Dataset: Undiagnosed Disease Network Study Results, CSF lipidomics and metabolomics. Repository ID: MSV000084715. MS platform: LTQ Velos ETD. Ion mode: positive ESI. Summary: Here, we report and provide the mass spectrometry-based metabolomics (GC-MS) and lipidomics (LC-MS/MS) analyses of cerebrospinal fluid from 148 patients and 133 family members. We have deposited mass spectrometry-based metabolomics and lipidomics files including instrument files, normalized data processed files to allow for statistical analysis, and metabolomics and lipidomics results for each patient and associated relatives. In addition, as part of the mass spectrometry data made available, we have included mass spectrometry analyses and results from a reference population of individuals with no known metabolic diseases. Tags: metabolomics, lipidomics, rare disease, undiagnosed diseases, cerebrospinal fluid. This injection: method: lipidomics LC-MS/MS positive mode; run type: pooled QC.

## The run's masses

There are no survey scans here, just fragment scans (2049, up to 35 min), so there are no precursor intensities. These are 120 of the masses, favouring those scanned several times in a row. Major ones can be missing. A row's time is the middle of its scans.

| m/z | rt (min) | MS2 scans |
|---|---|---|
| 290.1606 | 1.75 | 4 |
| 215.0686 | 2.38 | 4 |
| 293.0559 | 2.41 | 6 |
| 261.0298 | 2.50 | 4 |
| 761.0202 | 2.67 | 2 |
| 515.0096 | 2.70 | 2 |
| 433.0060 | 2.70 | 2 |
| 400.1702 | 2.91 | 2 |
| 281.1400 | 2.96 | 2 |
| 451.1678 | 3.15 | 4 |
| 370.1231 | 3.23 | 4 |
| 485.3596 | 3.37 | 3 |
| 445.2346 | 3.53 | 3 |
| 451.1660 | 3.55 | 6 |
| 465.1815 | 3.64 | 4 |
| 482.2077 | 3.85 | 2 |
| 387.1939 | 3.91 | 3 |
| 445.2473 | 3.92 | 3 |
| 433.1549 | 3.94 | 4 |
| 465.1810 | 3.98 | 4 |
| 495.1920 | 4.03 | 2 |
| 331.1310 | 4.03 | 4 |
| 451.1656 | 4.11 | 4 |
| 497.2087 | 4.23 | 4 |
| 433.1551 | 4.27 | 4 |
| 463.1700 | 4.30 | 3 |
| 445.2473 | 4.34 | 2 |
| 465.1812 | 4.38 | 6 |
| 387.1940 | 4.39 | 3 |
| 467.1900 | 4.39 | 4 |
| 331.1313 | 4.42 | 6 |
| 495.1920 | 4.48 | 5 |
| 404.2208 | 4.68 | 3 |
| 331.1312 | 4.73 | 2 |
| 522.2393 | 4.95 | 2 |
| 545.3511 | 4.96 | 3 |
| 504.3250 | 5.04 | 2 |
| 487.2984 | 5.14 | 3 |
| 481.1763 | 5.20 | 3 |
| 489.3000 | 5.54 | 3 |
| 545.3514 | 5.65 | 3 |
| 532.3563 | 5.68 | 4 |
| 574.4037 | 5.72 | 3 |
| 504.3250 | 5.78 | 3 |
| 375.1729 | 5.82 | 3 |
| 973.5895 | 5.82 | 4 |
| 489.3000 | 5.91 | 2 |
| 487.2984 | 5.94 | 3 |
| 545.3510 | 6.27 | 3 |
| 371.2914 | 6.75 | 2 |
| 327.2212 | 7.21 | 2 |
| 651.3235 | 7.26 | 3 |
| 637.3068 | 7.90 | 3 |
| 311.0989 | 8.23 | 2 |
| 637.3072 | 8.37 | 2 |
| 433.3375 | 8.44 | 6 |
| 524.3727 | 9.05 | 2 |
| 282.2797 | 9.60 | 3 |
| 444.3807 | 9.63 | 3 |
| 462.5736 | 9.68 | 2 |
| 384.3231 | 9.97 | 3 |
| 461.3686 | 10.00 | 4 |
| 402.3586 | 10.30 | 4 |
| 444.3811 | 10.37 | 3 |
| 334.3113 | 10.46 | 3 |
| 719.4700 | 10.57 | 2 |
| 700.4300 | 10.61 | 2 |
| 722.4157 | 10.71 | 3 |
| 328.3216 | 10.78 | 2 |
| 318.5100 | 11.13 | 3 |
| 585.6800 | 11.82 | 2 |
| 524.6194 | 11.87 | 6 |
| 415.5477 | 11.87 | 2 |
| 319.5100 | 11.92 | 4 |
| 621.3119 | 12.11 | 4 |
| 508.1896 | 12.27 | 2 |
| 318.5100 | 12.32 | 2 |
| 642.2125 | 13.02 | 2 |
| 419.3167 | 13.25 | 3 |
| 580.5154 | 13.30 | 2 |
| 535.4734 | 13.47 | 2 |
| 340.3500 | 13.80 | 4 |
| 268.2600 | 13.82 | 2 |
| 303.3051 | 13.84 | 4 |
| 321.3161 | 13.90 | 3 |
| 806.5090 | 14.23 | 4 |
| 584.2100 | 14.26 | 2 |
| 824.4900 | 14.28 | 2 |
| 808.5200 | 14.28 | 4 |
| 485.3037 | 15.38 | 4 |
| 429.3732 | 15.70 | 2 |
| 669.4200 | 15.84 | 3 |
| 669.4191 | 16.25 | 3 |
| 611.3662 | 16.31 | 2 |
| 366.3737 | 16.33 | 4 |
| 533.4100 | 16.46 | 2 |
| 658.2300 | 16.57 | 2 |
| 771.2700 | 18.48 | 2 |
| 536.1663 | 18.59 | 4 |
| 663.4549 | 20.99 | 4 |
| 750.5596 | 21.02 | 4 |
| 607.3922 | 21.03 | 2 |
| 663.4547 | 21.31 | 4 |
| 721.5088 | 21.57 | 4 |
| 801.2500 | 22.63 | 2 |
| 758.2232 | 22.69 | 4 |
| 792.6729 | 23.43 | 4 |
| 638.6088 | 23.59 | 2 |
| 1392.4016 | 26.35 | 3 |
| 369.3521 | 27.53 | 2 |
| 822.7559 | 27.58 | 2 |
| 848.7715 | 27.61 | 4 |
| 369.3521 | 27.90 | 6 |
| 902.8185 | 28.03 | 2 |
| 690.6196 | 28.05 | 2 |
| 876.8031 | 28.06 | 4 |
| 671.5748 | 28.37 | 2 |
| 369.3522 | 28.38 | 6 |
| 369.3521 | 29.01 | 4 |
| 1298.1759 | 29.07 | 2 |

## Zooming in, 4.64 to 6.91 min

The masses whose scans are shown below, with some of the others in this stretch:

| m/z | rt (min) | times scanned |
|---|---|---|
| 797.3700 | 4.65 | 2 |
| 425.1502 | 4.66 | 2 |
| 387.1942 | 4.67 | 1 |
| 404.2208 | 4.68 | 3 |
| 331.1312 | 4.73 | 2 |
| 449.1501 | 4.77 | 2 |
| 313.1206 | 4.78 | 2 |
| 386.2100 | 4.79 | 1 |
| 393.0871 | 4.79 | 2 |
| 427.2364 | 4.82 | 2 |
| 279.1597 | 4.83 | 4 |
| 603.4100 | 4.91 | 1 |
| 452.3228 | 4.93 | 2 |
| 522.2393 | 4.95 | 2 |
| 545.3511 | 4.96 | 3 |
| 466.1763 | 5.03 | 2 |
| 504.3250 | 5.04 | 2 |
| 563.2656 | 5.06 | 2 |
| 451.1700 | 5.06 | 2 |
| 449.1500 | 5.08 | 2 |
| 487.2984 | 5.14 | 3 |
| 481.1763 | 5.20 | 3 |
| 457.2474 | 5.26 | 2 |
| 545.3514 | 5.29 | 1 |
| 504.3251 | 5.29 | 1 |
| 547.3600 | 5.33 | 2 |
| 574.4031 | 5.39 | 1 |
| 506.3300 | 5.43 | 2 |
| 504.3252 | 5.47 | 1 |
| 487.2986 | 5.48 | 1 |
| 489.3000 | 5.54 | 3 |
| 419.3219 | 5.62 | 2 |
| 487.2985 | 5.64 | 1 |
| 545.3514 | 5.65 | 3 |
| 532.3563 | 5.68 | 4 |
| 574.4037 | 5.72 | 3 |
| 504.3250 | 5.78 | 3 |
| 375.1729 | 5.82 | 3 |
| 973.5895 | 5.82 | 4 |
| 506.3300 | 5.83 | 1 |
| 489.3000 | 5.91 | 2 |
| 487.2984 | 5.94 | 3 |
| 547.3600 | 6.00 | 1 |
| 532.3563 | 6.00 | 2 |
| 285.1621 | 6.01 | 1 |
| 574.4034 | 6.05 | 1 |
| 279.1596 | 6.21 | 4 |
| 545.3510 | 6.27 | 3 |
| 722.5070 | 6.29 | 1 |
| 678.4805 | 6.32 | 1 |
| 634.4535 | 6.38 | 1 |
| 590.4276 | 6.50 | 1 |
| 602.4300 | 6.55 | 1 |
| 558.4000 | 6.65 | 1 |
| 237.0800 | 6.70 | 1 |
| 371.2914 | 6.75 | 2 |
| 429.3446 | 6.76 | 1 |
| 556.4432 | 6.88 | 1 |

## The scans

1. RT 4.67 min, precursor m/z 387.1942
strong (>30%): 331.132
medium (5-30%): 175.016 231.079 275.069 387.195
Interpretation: Ranked ion formulas (unconfirmed): C19H32O6P+ 0.51. The first would be C19H31O6P as [M+H]+. Under C19H32O6P+: assigned product ions: 331.132 C15H24O6P+, 275.069 C11H16O6P+, 231.079 C10H16O4P+, 175.016 C6H8O4P+. Mass differences fit C4H8 to 331.132.

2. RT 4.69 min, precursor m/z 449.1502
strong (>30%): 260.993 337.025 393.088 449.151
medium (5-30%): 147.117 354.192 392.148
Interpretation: Mass differences fit C4H8 to 393.088. Fragments with one fitting formula: 147.117 C11H15+.

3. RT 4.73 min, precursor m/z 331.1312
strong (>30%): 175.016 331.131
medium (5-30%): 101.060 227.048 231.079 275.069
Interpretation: Best ion formula, uncertain: C15H24O6P+. Estimated probability 0.50.
Candidates for C15H23O6P [M+H]+, with the chance of each:
15% CCCCOP(=O)(OCC1(CO)COC1)Oc1ccccc1 (in silico)
85% other
Annotated peaks:
101.060 = C5H9O2+
175.016 = C6H8O4P+ loss of C9H16O2
227.048 = C10H12O4P+ loss of C5H12O2
231.079 = C10H16O4P+ loss of C5H8O2
275.069 = C11H16O6P+ loss of C4H8
331.131 = C15H24O6P+ (precursor)

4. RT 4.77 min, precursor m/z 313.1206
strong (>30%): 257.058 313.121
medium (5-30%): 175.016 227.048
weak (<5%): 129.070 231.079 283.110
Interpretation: Ranked ion formulas (unconfirmed): C15H22O5P+ 0.70; C20H18NaO2+ 0.13. The first would be C15H21O5P as [M+H]+. Under C15H22O5P+: fragments: 283.110 C14H20O4P+, 257.058 C11H14O5P+, 231.079 C10H16O4P+, 227.048 C10H12O4P+, 175.016 C6H8O4P+, 129.070 C10H9+. Mass differences fit C4H8 to 257.058.

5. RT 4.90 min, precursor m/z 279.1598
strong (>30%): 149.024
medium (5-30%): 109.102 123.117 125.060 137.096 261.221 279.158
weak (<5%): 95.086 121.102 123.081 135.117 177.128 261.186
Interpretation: Likely formula C16H22O4 ([M+H]+, ion C16H23O4+). Estimated probability 0.94.
Annotated peaks:
95.086 = C7H11+ loss of C9H12O4
109.102 = C8H13+ loss of C8H10O4
121.102 = C9H13+ loss of C7H10O4
123.081 = C8H11O+ loss of C8H12O3
123.117 = C9H15+ loss of C7H8O4
125.060 = C7H9O2+ loss of C9H14O2
135.117 = C10H15+ loss of C6H8O4
137.096 = C9H13O+ loss of C7H10O3
149.024 = C8H5O3+ loss of C8H18O
279.158 = C16H23O4+ (precursor)

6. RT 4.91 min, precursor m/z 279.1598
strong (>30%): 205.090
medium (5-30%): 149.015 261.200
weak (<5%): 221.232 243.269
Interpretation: The ion is C16H23O4+. This scan alone may not settle the call. Much of the strong signal is not assigned to this ion.

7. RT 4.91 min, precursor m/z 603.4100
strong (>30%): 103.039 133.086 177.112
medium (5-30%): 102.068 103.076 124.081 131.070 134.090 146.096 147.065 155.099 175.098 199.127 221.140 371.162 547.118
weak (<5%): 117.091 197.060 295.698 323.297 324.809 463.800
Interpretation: Fragments with one fitting formula: 147.065 C6H11O4+, 133.086 C6H13O3+, 131.070 C6H11O3+, 103.076 C5H11O2+, 103.039 C4H7O3+. Commonly read as 133.086 (polyethylene glycol unit), though other structures fit.

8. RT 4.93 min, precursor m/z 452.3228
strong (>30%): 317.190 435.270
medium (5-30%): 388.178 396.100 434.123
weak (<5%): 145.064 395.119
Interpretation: The ion is C22H46NO8+. This scan alone may not settle the call. Much of the strong signal is not assigned to this ion.

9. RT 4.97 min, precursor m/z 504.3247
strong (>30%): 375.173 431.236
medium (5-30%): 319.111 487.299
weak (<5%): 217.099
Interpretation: Best ion formula, uncertain: C29H47NO4P+. Estimated probability 0.59.
Candidates for C29H43O4P [M+NH4]+, with the chance of each:
47% CC(C)(C)c1cc2c(c(C(C)(C)C)c1)OP(=O)(O)Oc1c(cc(C(C)(C)C)cc1C(C)(C)C)C2
53% other
Annotated peaks:
319.111 = C17H20O4P+ loss of C12H27N
375.173 = C21H28O4P+ loss of C8H19N
431.236 = C25H36O4P+ loss of C4H11N
487.299 = C29H44O4P+ loss of NH3

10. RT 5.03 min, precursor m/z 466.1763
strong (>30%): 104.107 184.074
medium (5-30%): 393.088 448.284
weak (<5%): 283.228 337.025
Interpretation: Ranked ion formulas (unconfirmed): C19H34NO8P2+ 0.16; C24H30NNaO5P+ 0.10. Fragments with one fitting formula: 104.107 C5H14NO+. Commonly read as 104.107 (choline), though other structures fit.

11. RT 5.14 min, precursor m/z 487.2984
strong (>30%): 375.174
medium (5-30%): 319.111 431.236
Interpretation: [M+H]+ of C29H43O4P; best candidate, uncertain: CC(C)(C)c1cc2c(c(C(C)(C)C)c1)OP(=O)(O)Oc1c(cc(C(C)(C)C)cc1C(C)(C)C)C2. Estimated probability 0.54.
Candidates for C29H43O4P [M+H]+, with the chance of each:
54% CC(C)(C)c1cc2c(c(C(C)(C)C)c1)OP(=O)(O)Oc1c(cc(C(C)(C)C)cc1C(C)(C)C)C2
4% CC(C)(C)c1ccc2c(C(C)(C)C)c1Cc1c(C(C)(C)C)ccc(c1C(C)(C)C)OP(=O)(O)O2
4% COP1(=O)Oc2c(cc(C(C)(C)C)cc2C(C)(C)C)-c2cc(C(C)(C)C)cc(C(C)(C)C)c2O1
4% CC(C)(C)c1cc2c(c(C(C)(C)C)c1)Cc1c(cc(C(C)(C)C)cc1C(C)(C)C)OP(=O)(O)O2
34% other
Annotated peaks:
319.111 = C17H20O4P+ loss of C12H24
375.174 = C21H28O4P+ loss of C8H16
431.236 = C25H36O4P+ loss of C4H8

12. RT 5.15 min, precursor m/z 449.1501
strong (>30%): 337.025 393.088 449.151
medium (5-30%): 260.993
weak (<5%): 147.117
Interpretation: Ranked ion formulas (unconfirmed): C19H31O8P2+ 0.38. Mass differences fit C4H8 to 393.088.

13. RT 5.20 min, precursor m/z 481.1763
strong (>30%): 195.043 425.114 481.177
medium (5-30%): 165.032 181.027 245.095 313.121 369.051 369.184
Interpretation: Ranked ion formulas (unconfirmed): C20H35O9P2+ 0.38; C25H31NaO6P+ 0.17. Mass differences fit C4H8 to 425.114.

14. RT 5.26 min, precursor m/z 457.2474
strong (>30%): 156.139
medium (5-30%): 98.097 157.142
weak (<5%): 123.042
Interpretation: Fragments with one fitting formula: 156.139 C9H18NO+, 98.097 C6H12N+.

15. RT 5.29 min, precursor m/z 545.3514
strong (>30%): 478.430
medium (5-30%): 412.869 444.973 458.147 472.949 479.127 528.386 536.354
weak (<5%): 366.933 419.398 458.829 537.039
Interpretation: Best ion formula, uncertain: C31H50N2O4P+. This ion alone may not settle the call. Much of the strong signal is not assigned to this ion.

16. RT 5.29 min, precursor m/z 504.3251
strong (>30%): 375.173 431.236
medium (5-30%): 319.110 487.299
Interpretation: Best ion formula, uncertain: C29H47NO4P+. Estimated probability 0.59.
Candidates for C29H43O4P [M+NH4]+, with the chance of each:
47% CC(C)(C)c1cc2c(c(C(C)(C)C)c1)OP(=O)(O)Oc1c(cc(C(C)(C)C)cc1C(C)(C)C)C2
53% other
Annotated peaks:
319.110 = C17H20O4P+ loss of C12H27N
375.173 = C21H28O4P+ loss of C8H19N
431.236 = C25H36O4P+ loss of C4H11N
487.299 = C29H44O4P+ loss of NH3

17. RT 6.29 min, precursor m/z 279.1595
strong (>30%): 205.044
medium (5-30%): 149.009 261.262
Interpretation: The ion is C16H23O4+. This scan alone may not settle the call. Much of the strong signal is not assigned to this ion.

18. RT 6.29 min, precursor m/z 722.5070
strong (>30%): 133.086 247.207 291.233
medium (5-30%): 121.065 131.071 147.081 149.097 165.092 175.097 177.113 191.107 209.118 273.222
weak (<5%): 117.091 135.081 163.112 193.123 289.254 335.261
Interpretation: Tentatively CCCCCCCCCc1ccc(OCCOCCOCCOCCOCCOCCOCCOCCOCCOCCOCCO)cc1 or a related isomer (C37H68O12, [M+NH4]+). Estimated probability 0.53. Class: Phenol ethers.
Candidates for C37H68O12 [M+NH4]+, with the chance of each:
39% CCCCCCCCCc1ccc(OCCOCCOCCOCCOCCOCCOCCOCCOCCOCCOCCO)cc1
5% CCCCCCC(C)(C)c1ccc(OCCOCCOCCOCCOCCOCCOCCOCCOCCOCCOCCO)cc1
5% CCC(C)CCC(CC)c1ccc(OCCOCCOCCOCCOCCOCCOCCOCCOCCOCCOCCO)cc1
4% CCCCCC(C)(CC)c1ccc(OCCOCCOCCOCCOCCOCCOCCOCCOCCOCCOCCO)cc1
47% other
Annotated peaks:
121.065 = C8H9O+
131.071 = C6H11O3+
133.086 = C6H13O3+
147.081 = C10H11O+
149.097 = C10H13O+
163.112 = C11H15O+
165.092 = C10H13O2+
175.097 = C8H15O4+
177.113 = C8H17O4+
191.107 = C12H15O2+
209.118 = C12H17O3+
247.207 = C17H27O+
273.222 = C19H29O+
289.254 = C20H33O+
291.233 = C19H31O2+

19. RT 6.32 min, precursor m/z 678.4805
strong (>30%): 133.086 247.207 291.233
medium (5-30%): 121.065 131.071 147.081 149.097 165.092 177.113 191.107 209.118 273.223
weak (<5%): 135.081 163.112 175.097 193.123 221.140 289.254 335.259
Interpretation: Tentatively CCCCCCCCCc1ccc(OCCOCCOCCOCCOCCOCCOCCOCCOCCOCCO)cc1 or a related isomer (C35H64O11, [M+NH4]+). Estimated probability 0.53.
Candidates for C35H64O11 [M+NH4]+, with the chance of each:
34% CCCCCCCCCc1ccc(OCCOCCOCCOCCOCCOCCOCCOCCOCCOCCO)cc1
6% CC(C)CC(C)CC(C)c1ccc(OCCOCCOCCOCCOCCOCCOCCOCCOCCOCCO)cc1
6% CCC(C)CCC(CC)c1ccc(OCCOCCOCCOCCOCCOCCOCCOCCOCCOCCO)cc1
4% CCCCCCC(C)(C)c1ccc(OCCOCCOCCOCCOCCOCCOCCOCCOCCOCCO)cc1
3% CC(C)CCCCCCc1ccc(OCCOCCOCCOCCOCCOCCOCCOCCOCCOCCO)cc1
47% other
Annotated peaks:
121.065 = C8H9O+
131.071 = C6H11O3+
133.086 = C6H13O3+
147.081 = C10H11O+
149.097 = C10H13O+
163.112 = C11H15O+
165.092 = C10H13O2+
177.113 = C8H17O4+
191.107 = C12H15O2+
209.118 = C12H17O3+
247.207 = C17H27O+
273.223 = C19H29O+
291.233 = C19H31O2+
335.259 = C21H35O3+

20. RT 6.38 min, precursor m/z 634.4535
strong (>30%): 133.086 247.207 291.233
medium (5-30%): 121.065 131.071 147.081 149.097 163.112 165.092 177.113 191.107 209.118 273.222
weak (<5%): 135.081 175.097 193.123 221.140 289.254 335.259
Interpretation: [M+NH4]+ of C33H60O10; best candidate, uncertain: Nonoxynol-9, CCCCCCCCCc1ccc(OCCOCCOCCOCCOCCOCCOCCOCCOCCO)cc1. Estimated probability 0.52.
Candidates for C33H60O10 [M+NH4]+, with the chance of each:
52% Nonoxynol-9, CCCCCCCCCc1ccc(OCCOCCOCCOCCOCCOCCOCCOCCOCCO)cc1
7% CCC(C)CCC(CC)c1ccc(OCCOCCOCCOCCOCCOCCOCCOCCOCCO)cc1
6% CCC(C)CC(C)(CC)c1ccc(OCCOCCOCCOCCOCCOCCOCCOCCOCCO)cc1
5% CCCCCCC(C)(C)c1ccc(OCCOCCOCCOCCOCCOCCOCCOCCOCCO)cc1
30% other
Annotated peaks:
121.065 = C8H9O+
131.071 = C6H11O3+
133.086 = C6H13O3+
147.081 = C10H11O+
149.097 = C10H13O+
163.112 = C11H15O+
165.092 = C10H13O2+
177.113 = C8H17O4+
191.107 = C12H15O2+
193.123 = C12H17O2+
209.118 = C12H17O3+
247.207 = C17H27O+
273.222 = C19H29O+
291.233 = C19H31O2+
335.259 = C21H35O3+

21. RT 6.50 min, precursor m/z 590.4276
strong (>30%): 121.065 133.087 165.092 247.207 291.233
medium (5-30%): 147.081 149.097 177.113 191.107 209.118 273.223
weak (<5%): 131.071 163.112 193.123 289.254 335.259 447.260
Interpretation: Tentatively CCCCCCCCCc1ccc(OCCOCCOCCOCCOCCOCCOCCOCCO)cc1 or a related isomer (C31H56O9, [M+NH4]+). Estimated probability 0.52.
Candidates for C31H56O9 [M+NH4]+, with the chance of each:
32% CCCCCCCCCc1ccc(OCCOCCOCCOCCOCCOCCOCCOCCO)cc1
6% CCCCCCC(C)(C)c1ccc(OCCOCCOCCOCCOCCOCCOCCOCCO)cc1
4% CCC(C)CCC(CC)c1ccc(OCCOCCOCCOCCOCCOCCOCCOCCO)cc1
4% CCCCC(CCCC)c1ccc(OCCOCCOCCOCCOCCOCCOCCOCCO)cc1
3% CCCCCC(C)(CC)c1ccc(OCCOCCOCCOCCOCCOCCOCCOCCO)cc1
51% other
Annotated peaks:
121.065 = C8H9O+
131.071 = C6H11O3+
147.081 = C10H11O+
149.097 = C10H13O+
163.112 = C11H15O+
165.092 = C10H13O2+
191.107 = C12H15O2+
209.118 = C12H17O3+
247.207 = C17H27O+
273.223 = C19H29O+
291.233 = C19H31O2+

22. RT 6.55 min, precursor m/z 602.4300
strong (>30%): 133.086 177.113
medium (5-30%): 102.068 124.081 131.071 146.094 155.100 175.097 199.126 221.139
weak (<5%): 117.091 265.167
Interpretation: Fragments with one fitting formula: 133.086 C6H13O3+, 131.071 C6H11O3+. Commonly read as 133.086 (polyethylene glycol unit), though other structures fit.

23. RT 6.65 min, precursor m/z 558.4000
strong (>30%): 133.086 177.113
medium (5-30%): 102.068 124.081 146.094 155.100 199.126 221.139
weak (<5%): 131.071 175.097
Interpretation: Ranked ion formulas (unconfirmed): C30H56NO8+ 0.21. Fragments with one fitting formula: 133.086 C6H13O3+. Commonly read as 133.086 (polyethylene glycol unit), though other structures fit.

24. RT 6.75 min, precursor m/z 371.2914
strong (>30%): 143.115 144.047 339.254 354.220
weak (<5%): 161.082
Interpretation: The ion is C20H39N2O4+. This scan alone may not settle the call. Much of the strong signal is not assigned to this ion.

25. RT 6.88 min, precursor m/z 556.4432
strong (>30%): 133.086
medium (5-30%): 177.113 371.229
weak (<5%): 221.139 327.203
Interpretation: Tentatively Octaethylene glycol monododecyl ether, CCCCCCCCCCCCOCCOCCOCCOCCOCCOCCOCCOCCO or a related isomer (C28H58O9, [M+NH4]+). Estimated probability 0.68.
Annotated peaks:
133.086 = C6H13O3+
177.113 = C8H17O4+
327.203 = C14H31O8+
371.229 = C16H35O9+ loss of C12H27N

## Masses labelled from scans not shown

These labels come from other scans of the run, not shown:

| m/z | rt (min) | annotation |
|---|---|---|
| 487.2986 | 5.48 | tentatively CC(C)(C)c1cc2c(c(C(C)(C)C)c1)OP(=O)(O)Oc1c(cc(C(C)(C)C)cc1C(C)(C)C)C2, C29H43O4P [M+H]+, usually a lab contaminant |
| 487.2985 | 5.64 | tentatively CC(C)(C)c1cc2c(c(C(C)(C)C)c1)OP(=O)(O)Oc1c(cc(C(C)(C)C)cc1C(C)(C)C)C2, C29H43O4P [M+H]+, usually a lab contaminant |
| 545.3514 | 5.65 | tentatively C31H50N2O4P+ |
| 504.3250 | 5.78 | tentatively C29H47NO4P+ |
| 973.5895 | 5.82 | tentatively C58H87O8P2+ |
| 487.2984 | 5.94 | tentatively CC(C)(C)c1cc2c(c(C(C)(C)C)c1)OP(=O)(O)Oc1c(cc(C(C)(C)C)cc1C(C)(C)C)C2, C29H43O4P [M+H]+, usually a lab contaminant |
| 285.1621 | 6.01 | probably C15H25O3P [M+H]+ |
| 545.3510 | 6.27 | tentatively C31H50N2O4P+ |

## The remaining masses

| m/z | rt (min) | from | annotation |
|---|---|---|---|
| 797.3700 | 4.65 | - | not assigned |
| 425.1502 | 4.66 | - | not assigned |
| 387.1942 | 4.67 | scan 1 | not assigned |
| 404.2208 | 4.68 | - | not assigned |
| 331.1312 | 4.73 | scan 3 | tentatively C15H24O6P+ |
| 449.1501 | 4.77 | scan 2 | not assigned |
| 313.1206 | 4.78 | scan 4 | not assigned |
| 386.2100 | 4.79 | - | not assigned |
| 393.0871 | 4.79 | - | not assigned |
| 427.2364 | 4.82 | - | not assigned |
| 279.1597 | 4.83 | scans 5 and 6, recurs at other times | probably C16H22O4 [M+H]+ (perhaps background, or a peak's tail) |
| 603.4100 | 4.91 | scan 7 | not assigned |
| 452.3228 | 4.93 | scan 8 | probably C22H46NO8+ (the spectrum may be mixed) |
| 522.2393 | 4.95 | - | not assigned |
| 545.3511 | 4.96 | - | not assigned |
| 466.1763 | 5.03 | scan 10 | not assigned |
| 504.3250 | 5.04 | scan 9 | tentatively C29H47NO4P+ |
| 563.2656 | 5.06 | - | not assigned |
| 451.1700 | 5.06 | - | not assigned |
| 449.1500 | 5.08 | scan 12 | not assigned |
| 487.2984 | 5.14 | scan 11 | tentatively CC(C)(C)c1cc2c(c(C(C)(C)C)c1)OP(=O)(O)Oc1c(cc(C(C)(C)C)cc1C(C)(C)C)C2, C29H43O4P [M+H]+, usually a lab contaminant |
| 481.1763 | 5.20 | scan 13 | not assigned |
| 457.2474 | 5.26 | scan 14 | not assigned |
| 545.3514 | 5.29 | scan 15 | tentatively C31H50N2O4P+ (the spectrum may be mixed) |
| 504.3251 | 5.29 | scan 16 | tentatively C29H47NO4P+ |
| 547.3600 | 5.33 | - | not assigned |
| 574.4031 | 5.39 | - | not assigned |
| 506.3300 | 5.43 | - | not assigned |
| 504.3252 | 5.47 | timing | probably [M+NH4]+ of the molecule that gives 487.2986 (C29H43O4P), usually a lab contaminant |
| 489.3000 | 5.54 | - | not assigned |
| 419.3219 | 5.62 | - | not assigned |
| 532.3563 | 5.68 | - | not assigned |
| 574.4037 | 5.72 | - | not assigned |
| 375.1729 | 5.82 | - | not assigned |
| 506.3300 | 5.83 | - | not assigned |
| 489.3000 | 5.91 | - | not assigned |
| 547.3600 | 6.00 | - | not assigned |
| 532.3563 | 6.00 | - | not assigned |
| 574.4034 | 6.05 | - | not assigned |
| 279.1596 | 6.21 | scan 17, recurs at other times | probably C16H23O4+ (the spectrum may be mixed) (perhaps background, or a peak's tail) |
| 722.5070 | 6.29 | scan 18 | tentatively CCCCCCCCCc1ccc(OCCOCCOCCOCCOCCOCCOCCOCCOCCOCCOCCO)cc1 or an isomer, C37H68O12 [M+NH4]+, usually a lab contaminant |
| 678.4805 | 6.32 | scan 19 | tentatively CCCCCCCCCc1ccc(OCCOCCOCCOCCOCCOCCOCCOCCOCCOCCO)cc1 or an isomer, C35H64O11 [M+NH4]+, usually a lab contaminant |
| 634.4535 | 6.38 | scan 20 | tentatively Nonoxynol-9, C33H60O10 [M+NH4]+, usually a lab contaminant |
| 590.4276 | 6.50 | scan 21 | tentatively CCCCCCCCCc1ccc(OCCOCCOCCOCCOCCOCCOCCOCCO)cc1 or an isomer, C31H56O9 [M+NH4]+, usually a lab contaminant |
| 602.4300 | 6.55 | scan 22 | not assigned |
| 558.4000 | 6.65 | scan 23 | not assigned |
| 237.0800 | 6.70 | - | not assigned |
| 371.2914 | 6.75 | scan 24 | probably C20H39N2O4+ (the spectrum may be mixed) |
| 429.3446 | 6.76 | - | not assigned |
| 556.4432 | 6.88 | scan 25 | tentatively Octaethylene glycol monododecyl ether or an isomer, C28H58O9 [M+NH4]+, usually a lab contaminant |

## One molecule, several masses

- At 5.48 min, 2 masses probably come from one molecule, tentatively CC(C)(C)c1cc2c(c(C(C)(C)C)c1)OP(=O)(O)Oc1c(cc(C(C)(C)C)cc1C(C)(C)C)C2 (C29H43O4P), usually a lab contaminant: 487.2986 [M+H]+ and 504.3252 [M+NH4]+.